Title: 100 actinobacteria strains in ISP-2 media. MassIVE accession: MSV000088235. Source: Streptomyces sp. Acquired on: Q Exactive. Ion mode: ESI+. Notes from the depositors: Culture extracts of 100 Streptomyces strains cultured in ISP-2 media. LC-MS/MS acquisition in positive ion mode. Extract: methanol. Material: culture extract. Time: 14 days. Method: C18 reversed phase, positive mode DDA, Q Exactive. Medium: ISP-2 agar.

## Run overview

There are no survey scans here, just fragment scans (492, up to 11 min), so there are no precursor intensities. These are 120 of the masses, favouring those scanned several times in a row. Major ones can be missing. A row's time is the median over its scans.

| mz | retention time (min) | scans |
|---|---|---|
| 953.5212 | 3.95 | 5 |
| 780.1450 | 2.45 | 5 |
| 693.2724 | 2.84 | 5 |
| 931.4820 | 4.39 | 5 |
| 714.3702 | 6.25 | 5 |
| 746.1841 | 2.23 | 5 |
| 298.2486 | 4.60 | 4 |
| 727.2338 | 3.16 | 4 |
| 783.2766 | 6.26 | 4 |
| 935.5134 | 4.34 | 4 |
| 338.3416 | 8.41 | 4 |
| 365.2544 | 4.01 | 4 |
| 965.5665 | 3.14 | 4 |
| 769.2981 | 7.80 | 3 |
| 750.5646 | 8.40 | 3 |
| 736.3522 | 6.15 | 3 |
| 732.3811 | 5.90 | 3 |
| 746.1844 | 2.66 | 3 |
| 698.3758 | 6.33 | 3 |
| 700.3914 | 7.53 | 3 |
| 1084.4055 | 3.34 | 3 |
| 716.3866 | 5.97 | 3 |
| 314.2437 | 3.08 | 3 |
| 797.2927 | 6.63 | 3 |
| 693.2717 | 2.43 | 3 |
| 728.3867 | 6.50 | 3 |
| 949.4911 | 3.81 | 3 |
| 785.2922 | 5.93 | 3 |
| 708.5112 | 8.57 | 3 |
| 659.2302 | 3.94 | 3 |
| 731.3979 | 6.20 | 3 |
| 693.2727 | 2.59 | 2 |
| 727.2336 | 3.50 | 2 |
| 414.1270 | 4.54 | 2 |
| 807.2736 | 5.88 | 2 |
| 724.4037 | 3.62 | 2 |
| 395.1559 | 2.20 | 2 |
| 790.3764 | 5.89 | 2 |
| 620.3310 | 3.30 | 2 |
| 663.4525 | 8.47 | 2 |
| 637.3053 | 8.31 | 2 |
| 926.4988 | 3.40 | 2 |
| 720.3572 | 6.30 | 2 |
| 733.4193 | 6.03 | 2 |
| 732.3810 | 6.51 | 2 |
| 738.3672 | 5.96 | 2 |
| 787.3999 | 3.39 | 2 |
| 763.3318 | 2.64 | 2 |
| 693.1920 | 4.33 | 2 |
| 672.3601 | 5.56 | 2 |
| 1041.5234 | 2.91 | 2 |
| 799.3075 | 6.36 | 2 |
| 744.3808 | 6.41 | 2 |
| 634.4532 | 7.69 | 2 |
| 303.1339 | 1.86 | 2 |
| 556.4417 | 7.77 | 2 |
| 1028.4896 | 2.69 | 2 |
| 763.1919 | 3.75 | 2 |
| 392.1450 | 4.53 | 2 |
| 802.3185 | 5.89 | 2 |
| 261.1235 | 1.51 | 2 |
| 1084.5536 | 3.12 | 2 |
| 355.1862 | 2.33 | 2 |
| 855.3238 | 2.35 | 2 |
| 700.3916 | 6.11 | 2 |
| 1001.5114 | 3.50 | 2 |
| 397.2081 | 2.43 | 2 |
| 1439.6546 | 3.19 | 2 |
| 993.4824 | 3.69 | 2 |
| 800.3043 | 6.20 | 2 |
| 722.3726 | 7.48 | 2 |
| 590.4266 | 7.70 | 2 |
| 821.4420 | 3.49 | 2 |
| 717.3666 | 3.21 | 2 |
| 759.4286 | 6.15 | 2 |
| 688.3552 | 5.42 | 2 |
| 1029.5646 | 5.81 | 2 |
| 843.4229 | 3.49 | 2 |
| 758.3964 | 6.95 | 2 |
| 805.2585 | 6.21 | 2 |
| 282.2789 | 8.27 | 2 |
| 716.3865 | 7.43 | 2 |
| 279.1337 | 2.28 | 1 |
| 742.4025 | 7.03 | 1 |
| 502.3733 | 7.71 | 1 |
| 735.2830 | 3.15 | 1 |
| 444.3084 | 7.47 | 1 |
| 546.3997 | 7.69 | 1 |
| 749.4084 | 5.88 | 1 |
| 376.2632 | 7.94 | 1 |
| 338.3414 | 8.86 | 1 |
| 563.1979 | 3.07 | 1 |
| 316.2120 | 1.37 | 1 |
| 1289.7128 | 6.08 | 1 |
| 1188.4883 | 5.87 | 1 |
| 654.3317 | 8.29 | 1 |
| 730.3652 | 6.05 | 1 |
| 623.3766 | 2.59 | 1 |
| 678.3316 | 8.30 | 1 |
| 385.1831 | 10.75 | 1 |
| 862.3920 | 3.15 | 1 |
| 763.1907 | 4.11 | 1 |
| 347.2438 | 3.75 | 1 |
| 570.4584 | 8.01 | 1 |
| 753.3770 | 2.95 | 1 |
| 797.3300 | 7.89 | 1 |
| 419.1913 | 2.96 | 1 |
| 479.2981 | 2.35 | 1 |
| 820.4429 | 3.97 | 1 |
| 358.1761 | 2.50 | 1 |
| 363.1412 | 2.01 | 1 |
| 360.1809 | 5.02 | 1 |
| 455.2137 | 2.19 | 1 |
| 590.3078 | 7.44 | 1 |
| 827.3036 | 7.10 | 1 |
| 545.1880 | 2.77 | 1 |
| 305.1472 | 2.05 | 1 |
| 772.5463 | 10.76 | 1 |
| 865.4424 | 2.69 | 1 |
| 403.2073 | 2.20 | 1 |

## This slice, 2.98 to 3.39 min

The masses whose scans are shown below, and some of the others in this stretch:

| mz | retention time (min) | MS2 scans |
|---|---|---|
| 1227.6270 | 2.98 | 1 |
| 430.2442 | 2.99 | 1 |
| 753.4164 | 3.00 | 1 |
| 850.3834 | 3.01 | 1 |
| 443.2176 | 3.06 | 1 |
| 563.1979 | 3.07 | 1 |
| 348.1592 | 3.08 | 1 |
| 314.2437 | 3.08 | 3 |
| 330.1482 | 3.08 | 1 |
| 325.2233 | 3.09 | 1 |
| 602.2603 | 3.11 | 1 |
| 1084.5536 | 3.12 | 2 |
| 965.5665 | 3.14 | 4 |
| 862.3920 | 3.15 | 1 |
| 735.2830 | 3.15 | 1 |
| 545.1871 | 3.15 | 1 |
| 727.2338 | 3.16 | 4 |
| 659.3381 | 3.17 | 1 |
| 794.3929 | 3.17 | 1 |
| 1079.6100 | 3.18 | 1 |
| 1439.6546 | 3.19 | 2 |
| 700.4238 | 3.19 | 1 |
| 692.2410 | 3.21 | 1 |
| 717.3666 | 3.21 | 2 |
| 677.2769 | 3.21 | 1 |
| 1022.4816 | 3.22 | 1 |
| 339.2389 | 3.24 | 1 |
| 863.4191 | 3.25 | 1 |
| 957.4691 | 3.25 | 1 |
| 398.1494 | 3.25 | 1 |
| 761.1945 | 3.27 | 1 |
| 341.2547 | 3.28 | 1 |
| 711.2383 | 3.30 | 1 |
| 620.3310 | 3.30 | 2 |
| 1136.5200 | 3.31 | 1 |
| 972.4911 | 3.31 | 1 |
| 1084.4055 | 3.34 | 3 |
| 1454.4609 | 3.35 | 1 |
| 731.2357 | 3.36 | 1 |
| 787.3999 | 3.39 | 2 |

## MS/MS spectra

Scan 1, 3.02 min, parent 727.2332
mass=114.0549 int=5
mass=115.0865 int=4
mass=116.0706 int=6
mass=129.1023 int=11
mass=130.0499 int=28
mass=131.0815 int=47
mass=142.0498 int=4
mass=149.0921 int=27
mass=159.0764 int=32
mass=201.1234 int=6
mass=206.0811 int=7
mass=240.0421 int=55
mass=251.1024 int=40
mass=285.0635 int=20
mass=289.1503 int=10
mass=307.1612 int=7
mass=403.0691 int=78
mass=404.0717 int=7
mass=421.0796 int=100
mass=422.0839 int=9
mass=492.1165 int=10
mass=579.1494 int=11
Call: Low-mass fragments fit 159.0764 C6H11N2O3+, 149.0921 C5H13N2O3+, 131.0815 C5H11N2O2+, 130.0499 C5H8NO3+, 129.1023 C6H13N2O+, 116.0706 C5H10NO2+. Formula: undetermined. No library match.

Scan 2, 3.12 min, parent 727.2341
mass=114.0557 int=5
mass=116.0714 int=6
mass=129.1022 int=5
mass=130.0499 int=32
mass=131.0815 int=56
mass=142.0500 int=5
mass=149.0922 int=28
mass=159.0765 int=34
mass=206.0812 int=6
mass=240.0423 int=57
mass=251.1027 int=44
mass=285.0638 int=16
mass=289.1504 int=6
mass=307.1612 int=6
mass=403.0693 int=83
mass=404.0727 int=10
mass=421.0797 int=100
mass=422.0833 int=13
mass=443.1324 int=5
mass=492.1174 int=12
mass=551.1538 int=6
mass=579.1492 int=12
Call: Low-mass fragments fit 159.0765 C6H11N2O3+, 149.0922 C5H13N2O3+, 131.0815 C5H11N2O2+, 130.0499 C5H8NO3+, 116.0714 C5H10NO2+, 114.0557 C5H8NO2+. Formula: undetermined. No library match.

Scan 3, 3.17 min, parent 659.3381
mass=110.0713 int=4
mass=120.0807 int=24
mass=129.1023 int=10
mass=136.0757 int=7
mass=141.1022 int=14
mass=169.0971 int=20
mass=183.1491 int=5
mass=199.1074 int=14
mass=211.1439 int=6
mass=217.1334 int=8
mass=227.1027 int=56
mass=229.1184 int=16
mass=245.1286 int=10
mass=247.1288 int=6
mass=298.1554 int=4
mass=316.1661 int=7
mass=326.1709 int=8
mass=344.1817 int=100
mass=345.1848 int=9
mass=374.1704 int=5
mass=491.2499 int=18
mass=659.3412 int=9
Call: C32H47N6O9+; most likely C32H46N6O9 as [M+H]+. No structure assigned. Class: Carboxylic acids and derivatives.
Chance of each structure for C32H46N6O9 [M+H]+:
- CC(N)C(=O)N1CCCC1C(=O)NC(Cc1ccccc1)C(=O)N1CCCC1C(=O)NC(CCC(=O)O)C(=O)NC(C(=O)O)C(C)C (in silico), p=0.23
- not listed, p=0.77
Peak formulas, by exact mass:
- 659.3412 precursor
- 491.2499 C24H35N4O7+
- 374.1704 C19H24N3O5+
- 344.1817 C15H26N3O6+
- 326.1709 C15H24N3O5+
- 316.1661 C17H22N3O3+
- 298.1554 C17H20N3O2+
- 247.1288 C10H19N2O5+
- 245.1286 C14H17N2O2+
- 227.1027 C10H15N2O4+
- 217.1334 C13H17N2O+
- 211.1439 C11H19N2O2+
- 199.1074 C9H15N2O3+
- 183.1491 C10H19N2O+
- 169.0971 C8H13N2O2+
- 141.1022 C7H13N2O+
- 136.0757 C8H10NO+
- 129.1023 C6H13N2O+
- 120.0807 C8H10N+
- 110.0713 C5H8N3+

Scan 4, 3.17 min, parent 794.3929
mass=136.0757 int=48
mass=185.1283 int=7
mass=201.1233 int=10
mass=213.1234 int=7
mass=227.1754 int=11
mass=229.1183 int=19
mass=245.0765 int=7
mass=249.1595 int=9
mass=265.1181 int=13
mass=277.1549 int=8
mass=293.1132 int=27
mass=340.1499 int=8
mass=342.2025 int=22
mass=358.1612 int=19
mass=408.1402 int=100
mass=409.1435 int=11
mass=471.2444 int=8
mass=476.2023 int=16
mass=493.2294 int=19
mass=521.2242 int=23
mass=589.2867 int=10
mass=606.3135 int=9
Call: Best ion formula, uncertain: C36H56N7O13+. Another ion of the same compound would help confirm this.
Peak formulas, by exact mass:
- 476.2023 C23H30N3O8+
- 277.1549 C15H21N2O3+
- 265.1181 C13H17N2O4+
- 249.1595 C14H21N2O2+
- 245.0765 C9H13N2O6+
- 229.1183 C10H17N2O4+
- 227.1754 C12H23N2O2+
- 213.1234 C10H17N2O3+
- 201.1233 C9H17N2O3+
- 185.1283 C9H17N2O2+
- 136.0757 C8H10NO+

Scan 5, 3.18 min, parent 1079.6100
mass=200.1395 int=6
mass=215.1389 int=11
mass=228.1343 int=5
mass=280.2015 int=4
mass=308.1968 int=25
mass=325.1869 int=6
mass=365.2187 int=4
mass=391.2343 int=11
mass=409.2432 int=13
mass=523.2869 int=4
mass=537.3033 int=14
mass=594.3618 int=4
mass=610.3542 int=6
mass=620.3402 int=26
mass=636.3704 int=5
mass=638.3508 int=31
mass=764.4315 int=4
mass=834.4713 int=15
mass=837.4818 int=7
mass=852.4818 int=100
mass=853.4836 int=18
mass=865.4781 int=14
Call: [M+H]+ of C49H82N12O15; a weak lead is CCC(C)C(NC(=O)C(N)CC(N)=O)C(=O)N1CCCC1C(=O)N1CCCC1C(=O)NC(CC(C)C)C(=O)NC(C(=O)NC(CCC(N)=O)C(=O)NC(C(=O)N1CCCC1C(=O)NC(C(=O)O)C(C)C)C(C)O)C(C)O or something close to it. Class: Polypeptides.
Chance of each structure for C49H82N12O15 [M+H]+:
- CCC(C)C(NC(=O)C(N)CC(N)=O)C(=O)N1CCCC1C(=O)N1CCCC1C(=O)NC(CC(C)C)C(=O)NC(C(=O)NC(CCC(N)=O)C(=O)NC(C(=O)N1CCCC1C(=O)NC(C(=O)O)C(C)C)C(C)O)C(C)O, p=0.23
- not listed, p=0.77
Peak formulas, by exact mass:
- 308.1968 C16H26N3O3+
- 228.1343 C10H18N3O3+
- 215.1389 C10H19N2O3+
- 200.1395 C9H18N3O2+

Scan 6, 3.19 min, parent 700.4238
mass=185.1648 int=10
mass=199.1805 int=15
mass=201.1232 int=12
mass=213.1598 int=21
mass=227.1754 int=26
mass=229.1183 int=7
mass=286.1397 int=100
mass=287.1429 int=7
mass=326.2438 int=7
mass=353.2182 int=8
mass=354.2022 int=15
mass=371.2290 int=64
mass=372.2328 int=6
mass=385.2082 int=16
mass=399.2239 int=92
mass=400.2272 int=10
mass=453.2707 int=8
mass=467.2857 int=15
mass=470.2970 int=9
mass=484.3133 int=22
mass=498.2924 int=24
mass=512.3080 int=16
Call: C32H58N7O10+; most likely C32H57N7O10 as [M+H]+. No structure assigned. This scan alone may not settle the call.
Peak formulas, by exact mass:
- 512.3080 C24H42N5O7+
- 498.2924 C23H40N5O7+
- 326.2438 C17H32N3O3+
- 229.1183 C10H17N2O4+
- 227.1754 C12H23N2O2+
- 213.1598 C11H21N2O2+
- 201.1232 C9H17N2O3+
- 199.1805 C11H23N2O+
- 185.1648 C10H21N2O+

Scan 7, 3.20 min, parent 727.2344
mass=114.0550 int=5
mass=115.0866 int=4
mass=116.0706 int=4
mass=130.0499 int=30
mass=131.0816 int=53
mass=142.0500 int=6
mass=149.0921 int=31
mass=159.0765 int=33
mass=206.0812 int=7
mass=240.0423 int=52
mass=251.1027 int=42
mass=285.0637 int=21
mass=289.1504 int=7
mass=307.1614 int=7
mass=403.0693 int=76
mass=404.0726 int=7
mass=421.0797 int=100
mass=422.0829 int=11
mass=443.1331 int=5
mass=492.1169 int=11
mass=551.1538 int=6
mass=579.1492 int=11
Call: Low-mass fragments fit 159.0765 C6H11N2O3+, 149.0921 C5H13N2O3+, 142.0500 C6H8NO3+, 131.0816 C5H11N2O2+, 130.0499 C5H8NO3+, 114.0550 C5H8NO2+. Formula candidates: C35H39N2O15+ 0.16. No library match.

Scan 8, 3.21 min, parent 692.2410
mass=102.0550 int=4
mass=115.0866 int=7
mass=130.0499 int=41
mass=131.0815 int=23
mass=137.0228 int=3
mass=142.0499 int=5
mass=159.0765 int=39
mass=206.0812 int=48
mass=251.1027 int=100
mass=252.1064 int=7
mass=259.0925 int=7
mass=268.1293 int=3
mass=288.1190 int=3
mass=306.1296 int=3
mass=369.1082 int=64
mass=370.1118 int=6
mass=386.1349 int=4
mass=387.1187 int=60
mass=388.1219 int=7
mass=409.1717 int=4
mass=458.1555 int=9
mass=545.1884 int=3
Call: Low-mass fragments fit 159.0765 C6H11N2O3+, 142.0499 C6H8NO3+, 131.0815 C5H11N2O2+, 130.0499 C5H8NO3+, 115.0866 C5H11N2O+. Formula: undetermined. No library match.

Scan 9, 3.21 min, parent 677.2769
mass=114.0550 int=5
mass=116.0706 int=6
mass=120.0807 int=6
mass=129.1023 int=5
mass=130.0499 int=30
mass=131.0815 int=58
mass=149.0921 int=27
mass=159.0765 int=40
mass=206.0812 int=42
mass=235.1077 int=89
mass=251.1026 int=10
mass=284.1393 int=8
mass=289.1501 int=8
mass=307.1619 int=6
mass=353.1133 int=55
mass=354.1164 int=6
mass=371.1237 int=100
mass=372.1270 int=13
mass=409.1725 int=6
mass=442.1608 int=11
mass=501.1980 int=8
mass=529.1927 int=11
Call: Low-mass fragments fit 159.0765 C6H11N2O3+, 149.0921 C5H13N2O3+, 131.0815 C5H11N2O2+, 130.0499 C5H8NO3+, 129.1023 C6H13N2O+, 120.0807 C8H10N+, 116.0706 C5H10NO2+, 114.0550 C5H8NO2+. Formula candidates: C29H45N2O16+ 0.30. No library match.

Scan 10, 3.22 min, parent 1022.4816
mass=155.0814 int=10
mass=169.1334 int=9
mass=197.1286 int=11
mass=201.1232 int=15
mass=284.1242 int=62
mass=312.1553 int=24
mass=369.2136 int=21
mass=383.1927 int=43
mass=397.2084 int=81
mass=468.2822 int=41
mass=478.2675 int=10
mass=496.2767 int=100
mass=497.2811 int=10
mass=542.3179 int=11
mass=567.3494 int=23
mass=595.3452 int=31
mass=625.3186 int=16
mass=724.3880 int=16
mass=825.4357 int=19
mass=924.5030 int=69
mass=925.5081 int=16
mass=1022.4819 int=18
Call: Precursor loses H3PO4 to 924.5030. Formula: undetermined. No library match.

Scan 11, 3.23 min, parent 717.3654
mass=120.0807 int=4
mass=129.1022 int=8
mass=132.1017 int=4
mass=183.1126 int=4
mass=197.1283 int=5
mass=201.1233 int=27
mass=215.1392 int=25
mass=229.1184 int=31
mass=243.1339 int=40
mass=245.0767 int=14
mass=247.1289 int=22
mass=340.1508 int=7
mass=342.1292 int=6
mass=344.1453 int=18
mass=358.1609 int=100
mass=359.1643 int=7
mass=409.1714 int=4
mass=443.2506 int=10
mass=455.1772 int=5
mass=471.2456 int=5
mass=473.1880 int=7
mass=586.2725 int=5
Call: Best ion formula, uncertain: C31H53N6O13+.
Chance of each structure for C31H52N6O13 [M+H]+:
- CC(C)CC(NC(=O)C(CC(=O)O)NC(=O)C(CC(C)C)NC(=O)C(CCC(=O)O)NC(=O)C(CC(C)C)NC(=O)C(N)CC(=O)O)C(=O)O, p=0.12
- CCC(C)C(NC(=O)C(N)CC(=O)O)C(=O)NC(CC(C)C)C(=O)NC(CCC(=O)O)C(=O)NC(C(=O)NC(CCC(=O)O)C(=O)O)C(C)C (in silico), p=0.04
- CCC(C)C(NC(=O)C(NC(=O)C(CCC(=O)O)NC(=O)C(CC(=O)O)NC(=O)C(CC(C)C)NC(=O)C(N)CC(=O)O)C(C)CC)C(=O)O (in silico), p=0.03
- not listed, p=0.81
Peak formulas, by exact mass:
- 586.2725 C25H40N5O11+
- 473.1880 C19H29N4O10+
- 340.1508 C15H22N3O6+
- 245.0767 C9H13N2O6+
- 215.1392 C10H19N2O3+
- 201.1233 C9H17N2O3+
- 197.1283 C10H17N2O2+
- 183.1126 C9H15N2O2+
- 129.1022 C6H13N2O+
- 120.0807 C8H10N+

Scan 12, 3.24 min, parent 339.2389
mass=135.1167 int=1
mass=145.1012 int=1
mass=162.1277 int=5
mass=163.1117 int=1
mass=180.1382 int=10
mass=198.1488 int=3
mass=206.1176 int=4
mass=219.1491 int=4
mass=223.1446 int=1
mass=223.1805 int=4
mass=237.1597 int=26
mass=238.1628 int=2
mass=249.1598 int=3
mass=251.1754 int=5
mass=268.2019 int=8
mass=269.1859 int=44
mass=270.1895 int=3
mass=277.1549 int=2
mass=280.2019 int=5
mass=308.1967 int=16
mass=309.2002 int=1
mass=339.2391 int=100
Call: Precursor loses CH5N to 308.1967. Low-mass fragments fit 162.1277 C11H16N+. Formula candidates: C17H31N4O3+ 0.37. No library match.

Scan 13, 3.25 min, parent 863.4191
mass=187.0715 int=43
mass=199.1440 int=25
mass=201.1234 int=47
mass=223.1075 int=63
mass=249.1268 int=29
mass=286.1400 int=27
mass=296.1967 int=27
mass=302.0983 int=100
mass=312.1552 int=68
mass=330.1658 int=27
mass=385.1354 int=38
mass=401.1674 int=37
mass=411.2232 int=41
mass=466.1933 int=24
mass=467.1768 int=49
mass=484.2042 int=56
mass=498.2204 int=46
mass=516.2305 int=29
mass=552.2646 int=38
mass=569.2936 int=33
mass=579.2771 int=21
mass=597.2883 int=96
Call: Best ion formula, uncertain: C39H59N8O14+. Another ion of the same compound would help confirm this.
Peak formulas, by exact mass:
- 296.1967 C15H26N3O3+
- 249.1268 C18H17O+
- 223.1075 C11H15N2O3+
- 201.1234 C9H17N2O3+
- 199.1440 C10H19N2O2+
- 187.0715 C7H11N2O4+

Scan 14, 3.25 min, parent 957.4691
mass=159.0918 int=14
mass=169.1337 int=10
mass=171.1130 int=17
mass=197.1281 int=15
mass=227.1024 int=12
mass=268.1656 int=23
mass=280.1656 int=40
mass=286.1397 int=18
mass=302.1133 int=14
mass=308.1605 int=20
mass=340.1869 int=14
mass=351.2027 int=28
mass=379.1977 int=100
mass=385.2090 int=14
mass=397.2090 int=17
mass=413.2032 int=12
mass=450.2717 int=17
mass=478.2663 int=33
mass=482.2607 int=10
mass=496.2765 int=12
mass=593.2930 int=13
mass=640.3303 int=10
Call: Low-mass fragments fit 171.1130 C8H15N2O2+, 169.1337 C9H17N2O+, 159.0918 C10H11N2+. Formula: undetermined. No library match.

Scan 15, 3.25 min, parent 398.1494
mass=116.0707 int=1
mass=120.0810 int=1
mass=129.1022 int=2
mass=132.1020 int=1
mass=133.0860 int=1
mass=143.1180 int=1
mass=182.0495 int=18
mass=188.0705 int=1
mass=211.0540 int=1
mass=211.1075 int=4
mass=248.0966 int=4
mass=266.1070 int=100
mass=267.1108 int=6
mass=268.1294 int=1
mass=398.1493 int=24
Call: Tentatively 2-Methylthioribosyl-trans-zeatin, CSc1nc(NCC=C(C)CO)c2ncn(C3OC(CO)C(O)C3O)c2n1 (C16H23N5O5S, [M+H]+).
Chance of each structure for C16H23N5O5S [M+H]+:
- 2-Methylthioribosyl-trans-zeatin, CSc1nc(NCC=C(C)CO)c2ncn(C3OC(CO)C(O)C3O)c2n1, p=0.70
- not listed, p=0.30
Peak formulas, by exact mass:
- 398.1493 precursor
- 266.1070 C11H16N5OS+
- 211.1075 C10H15N2O3+
- 182.0495 C6H8N5S+

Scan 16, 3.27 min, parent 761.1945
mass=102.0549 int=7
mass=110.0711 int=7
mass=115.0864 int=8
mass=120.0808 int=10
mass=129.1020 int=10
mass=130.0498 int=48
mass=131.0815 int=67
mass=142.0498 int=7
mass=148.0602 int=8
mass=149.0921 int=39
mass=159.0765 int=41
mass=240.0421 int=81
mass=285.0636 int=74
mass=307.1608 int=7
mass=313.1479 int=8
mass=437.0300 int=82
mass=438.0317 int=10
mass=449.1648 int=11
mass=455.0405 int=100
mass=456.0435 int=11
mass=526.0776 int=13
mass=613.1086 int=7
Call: Low-mass fragments fit 159.0765 C6H11N2O3+, 149.0921 C5H13N2O3+, 142.0498 C6H8NO3+, 131.0815 C5H11N2O2+, 130.0498 C5H8NO3+, 120.0808 C8H10N+, 115.0864 C5H11N2O+, 110.0711 C5H8N3+, 102.0549 C4H8NO2+. Formula: undetermined. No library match.

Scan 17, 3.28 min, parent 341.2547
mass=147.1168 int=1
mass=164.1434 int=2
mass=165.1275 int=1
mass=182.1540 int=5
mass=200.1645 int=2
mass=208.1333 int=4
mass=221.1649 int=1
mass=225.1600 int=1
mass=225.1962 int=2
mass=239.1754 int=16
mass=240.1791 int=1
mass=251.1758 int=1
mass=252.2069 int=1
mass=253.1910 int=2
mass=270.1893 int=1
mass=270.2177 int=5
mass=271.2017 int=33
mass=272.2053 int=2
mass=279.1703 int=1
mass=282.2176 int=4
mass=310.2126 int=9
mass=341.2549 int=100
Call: Precursor loses CH5N to 310.2126. Low-mass fragments fit 164.1434 C11H18N+. Formula candidates: C17H33N4O3+ 0.23. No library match.

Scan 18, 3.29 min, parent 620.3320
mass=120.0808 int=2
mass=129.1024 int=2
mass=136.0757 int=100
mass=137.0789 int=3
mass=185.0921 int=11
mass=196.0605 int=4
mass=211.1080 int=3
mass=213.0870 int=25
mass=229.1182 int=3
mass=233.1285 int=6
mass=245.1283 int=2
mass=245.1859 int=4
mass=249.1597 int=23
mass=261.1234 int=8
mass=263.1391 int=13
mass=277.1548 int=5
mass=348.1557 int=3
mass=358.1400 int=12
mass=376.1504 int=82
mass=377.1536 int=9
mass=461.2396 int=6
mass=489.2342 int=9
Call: C30H46N5O9+; most likely C30H45N5O9 as [M+H]+. No structure assigned. Class: Polypeptides.
Peak formulas, by exact mass:
- 489.2342 C24H33N4O7+
- 461.2396 C23H33N4O6+
- 376.1504 C18H22N3O6+
- 358.1400 C18H20N3O5+
- 277.1548 C15H21N2O3+
- 263.1391 C14H19N2O3+
- 261.1234 C14H17N2O3+
- 249.1597 C14H21N2O2+
- 233.1285 C13H17N2O2+
- 213.0870 C9H13N2O4+
- 185.0921 C8H13N2O3+
- 136.0757 C8H10NO+

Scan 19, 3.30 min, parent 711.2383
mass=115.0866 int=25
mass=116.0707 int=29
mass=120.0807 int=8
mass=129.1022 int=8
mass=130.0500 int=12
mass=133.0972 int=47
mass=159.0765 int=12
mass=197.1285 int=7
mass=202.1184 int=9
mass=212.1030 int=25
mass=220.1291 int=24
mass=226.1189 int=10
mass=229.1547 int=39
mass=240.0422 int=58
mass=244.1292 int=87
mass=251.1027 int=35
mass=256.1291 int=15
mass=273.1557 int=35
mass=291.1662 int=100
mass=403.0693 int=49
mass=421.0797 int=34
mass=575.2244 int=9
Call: Formula C27H42N4O16S ([M+H]+), rings plus double bonds: 9. No structure assigned.
Peak formulas, by exact mass:
- 421.0797 C16H21O11S+
- 403.0693 C16H19O10S+
- 291.1662 C11H23N4O5+
- 273.1557 C11H21N4O4+
- 256.1291 C11H18N3O4+
- 251.1027 C12H15N2O4+
- 244.1292 C10H18N3O4+
- 229.1547 C11H21N2O3+
- 226.1189 C10H16N3O3+
- 220.1291 C8H18N3O4+
- 212.1030 C9H14N3O3+
- 202.1184 C8H16N3O3+
- 197.1285 C10H17N2O2+
- 159.0765 C6H11N2O3+
- 133.0972 C5H13N2O2+
- 130.0500 C5H8NO3+
- 129.1022 C6H13N2O+
- 120.0807 C8H10N+
- 116.0707 C5H10NO2+
- 115.0866 C5H11N2O+

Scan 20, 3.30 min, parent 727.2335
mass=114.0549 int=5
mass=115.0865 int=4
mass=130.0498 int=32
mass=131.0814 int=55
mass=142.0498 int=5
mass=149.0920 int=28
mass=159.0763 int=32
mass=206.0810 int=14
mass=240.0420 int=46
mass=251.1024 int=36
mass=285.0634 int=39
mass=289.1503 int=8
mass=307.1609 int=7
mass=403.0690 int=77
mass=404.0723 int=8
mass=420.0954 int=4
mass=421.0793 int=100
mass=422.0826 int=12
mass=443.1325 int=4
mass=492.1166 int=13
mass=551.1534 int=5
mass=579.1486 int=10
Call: Low-mass fragments fit 159.0763 C6H11N2O3+, 149.0920 C5H13N2O3+, 131.0814 C5H11N2O2+, 130.0498 C5H8NO3+, 114.0549 C5H8NO2+. Formula: undetermined. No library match.

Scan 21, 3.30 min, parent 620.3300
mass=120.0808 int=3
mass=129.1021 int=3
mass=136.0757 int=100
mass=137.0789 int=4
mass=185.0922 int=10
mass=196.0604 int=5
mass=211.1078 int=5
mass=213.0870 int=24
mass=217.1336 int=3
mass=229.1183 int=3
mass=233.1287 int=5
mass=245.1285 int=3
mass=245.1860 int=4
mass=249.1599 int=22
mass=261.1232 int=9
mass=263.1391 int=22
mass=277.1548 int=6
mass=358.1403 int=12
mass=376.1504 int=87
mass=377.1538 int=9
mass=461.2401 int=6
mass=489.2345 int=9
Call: C30H46N5O9+; most likely C30H45N5O9 as [M+H]+. No structure assigned. Class: Polypeptides.
Peak formulas, by exact mass:
- 489.2345 C24H33N4O7+
- 461.2401 C23H33N4O6+
- 376.1504 C18H22N3O6+
- 358.1403 C18H20N3O5+
- 277.1548 C15H21N2O3+
- 263.1391 C14H19N2O3+
- 261.1232 C14H17N2O3+
- 249.1599 C14H21N2O2+
- 245.1860 C12H25N2O3+
- 233.1287 C13H17N2O2+
- 213.0870 C9H13N2O4+
- 211.1078 C10H15N2O3+
- 196.0604 C9H10NO4+
- 185.0922 C8H13N2O3+
- 136.0757 C8H10NO+

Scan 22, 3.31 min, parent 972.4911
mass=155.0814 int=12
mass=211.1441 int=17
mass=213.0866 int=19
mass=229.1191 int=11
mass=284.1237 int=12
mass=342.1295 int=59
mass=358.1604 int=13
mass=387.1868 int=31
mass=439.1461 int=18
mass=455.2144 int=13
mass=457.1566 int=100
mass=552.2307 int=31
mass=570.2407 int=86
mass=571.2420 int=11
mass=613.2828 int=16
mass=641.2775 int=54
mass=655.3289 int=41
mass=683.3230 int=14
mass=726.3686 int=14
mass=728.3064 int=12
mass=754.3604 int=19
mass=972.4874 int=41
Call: Formula: undetermined. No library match.

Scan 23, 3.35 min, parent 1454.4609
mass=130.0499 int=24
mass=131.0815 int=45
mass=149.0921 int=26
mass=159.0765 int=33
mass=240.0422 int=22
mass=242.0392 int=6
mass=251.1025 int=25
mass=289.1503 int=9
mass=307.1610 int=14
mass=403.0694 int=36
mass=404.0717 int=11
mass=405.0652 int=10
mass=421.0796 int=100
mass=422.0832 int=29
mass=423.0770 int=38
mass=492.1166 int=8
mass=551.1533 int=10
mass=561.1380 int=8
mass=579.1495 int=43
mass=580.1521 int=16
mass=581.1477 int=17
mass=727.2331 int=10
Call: Low-mass fragments fit 159.0765 C6H11N2O3+, 149.0921 C5H13N2O3+, 131.0815 C5H11N2O2+, 130.0499 C5H8NO3+. Formula: undetermined. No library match.

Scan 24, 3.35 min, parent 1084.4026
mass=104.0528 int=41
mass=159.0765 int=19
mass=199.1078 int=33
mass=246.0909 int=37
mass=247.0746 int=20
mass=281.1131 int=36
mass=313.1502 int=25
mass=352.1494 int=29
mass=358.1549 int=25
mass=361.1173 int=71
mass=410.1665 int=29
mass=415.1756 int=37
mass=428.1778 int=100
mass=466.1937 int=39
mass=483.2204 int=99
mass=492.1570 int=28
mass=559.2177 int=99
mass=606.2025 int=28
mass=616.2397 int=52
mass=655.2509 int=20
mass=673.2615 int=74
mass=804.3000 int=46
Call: Low-mass fragments fit 159.0765 C6H11N2O3+. Formula: undetermined. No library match.

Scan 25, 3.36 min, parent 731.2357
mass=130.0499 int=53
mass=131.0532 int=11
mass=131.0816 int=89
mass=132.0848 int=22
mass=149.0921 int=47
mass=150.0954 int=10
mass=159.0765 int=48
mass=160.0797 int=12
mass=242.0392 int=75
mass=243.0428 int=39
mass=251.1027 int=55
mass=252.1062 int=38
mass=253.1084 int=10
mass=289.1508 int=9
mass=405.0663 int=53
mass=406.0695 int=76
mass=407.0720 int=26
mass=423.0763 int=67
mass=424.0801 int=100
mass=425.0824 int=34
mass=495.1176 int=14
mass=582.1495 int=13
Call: Low-mass fragments fit 159.0765 C6H11N2O3+, 149.0921 C5H13N2O3+, 131.0816 C5H11N2O2+, 130.0499 C5H8NO3+. Formula: undetermined. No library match.

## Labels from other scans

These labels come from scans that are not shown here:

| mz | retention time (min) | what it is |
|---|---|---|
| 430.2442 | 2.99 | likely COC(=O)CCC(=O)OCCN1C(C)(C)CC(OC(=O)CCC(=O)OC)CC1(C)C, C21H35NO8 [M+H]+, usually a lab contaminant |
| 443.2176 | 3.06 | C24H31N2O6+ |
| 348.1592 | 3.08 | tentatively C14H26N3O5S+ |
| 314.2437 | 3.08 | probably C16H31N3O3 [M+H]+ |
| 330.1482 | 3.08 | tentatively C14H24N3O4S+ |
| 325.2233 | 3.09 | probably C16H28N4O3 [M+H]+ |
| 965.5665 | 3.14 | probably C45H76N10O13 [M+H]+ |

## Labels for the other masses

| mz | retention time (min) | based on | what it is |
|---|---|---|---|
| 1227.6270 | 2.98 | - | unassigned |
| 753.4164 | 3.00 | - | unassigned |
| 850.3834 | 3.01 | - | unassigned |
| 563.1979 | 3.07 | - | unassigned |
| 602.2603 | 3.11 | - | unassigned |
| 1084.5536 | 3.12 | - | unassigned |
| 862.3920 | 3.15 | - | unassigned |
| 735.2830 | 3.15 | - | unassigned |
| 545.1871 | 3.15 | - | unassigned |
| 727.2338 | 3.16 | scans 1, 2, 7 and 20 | unassigned |
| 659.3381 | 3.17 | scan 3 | probably C32H46N6O9 [M+H]+ |
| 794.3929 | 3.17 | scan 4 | tentatively C36H56N7O13+ |
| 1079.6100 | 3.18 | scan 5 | tentatively CCC(C)C(NC(=O)C(N)CC(N)=O)C(=O)N1CCCC1C(=O)N1CCCC1C(=O)NC(CC(C)C)C(=O)NC(C(=O)NC(CCC(N)=O)C(=O)NC(C(=O)N1CCCC1C(=O)NC(C(=O)O)C(C)C)C(C)O)C(C)O or an isomer, C49H82N12O15 [M+H]+ |
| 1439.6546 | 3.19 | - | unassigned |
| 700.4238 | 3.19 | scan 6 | probably C32H57N7O10 [M+H]+ |
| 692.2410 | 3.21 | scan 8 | unassigned |
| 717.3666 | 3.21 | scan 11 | tentatively C31H53N6O13+ |
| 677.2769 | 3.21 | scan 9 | unassigned |
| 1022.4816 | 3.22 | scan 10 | unassigned |
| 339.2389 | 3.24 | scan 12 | unassigned |
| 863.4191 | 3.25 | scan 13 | tentatively C39H59N8O14+ |
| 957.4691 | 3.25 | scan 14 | unassigned |
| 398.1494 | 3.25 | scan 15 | tentatively 2-Methylthioribosyl-trans-zeatin, C16H23N5O5S [M+H]+ |
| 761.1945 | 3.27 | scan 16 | unassigned |
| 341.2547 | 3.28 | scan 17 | unassigned |
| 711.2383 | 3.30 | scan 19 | probably C27H42N4O16S [M+H]+ |
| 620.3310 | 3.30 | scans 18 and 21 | probably C30H45N5O9 [M+H]+ |
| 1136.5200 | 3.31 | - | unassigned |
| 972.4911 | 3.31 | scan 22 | unassigned |
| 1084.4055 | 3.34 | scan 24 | unassigned |
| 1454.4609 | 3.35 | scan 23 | unassigned |
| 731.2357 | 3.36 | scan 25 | unassigned |
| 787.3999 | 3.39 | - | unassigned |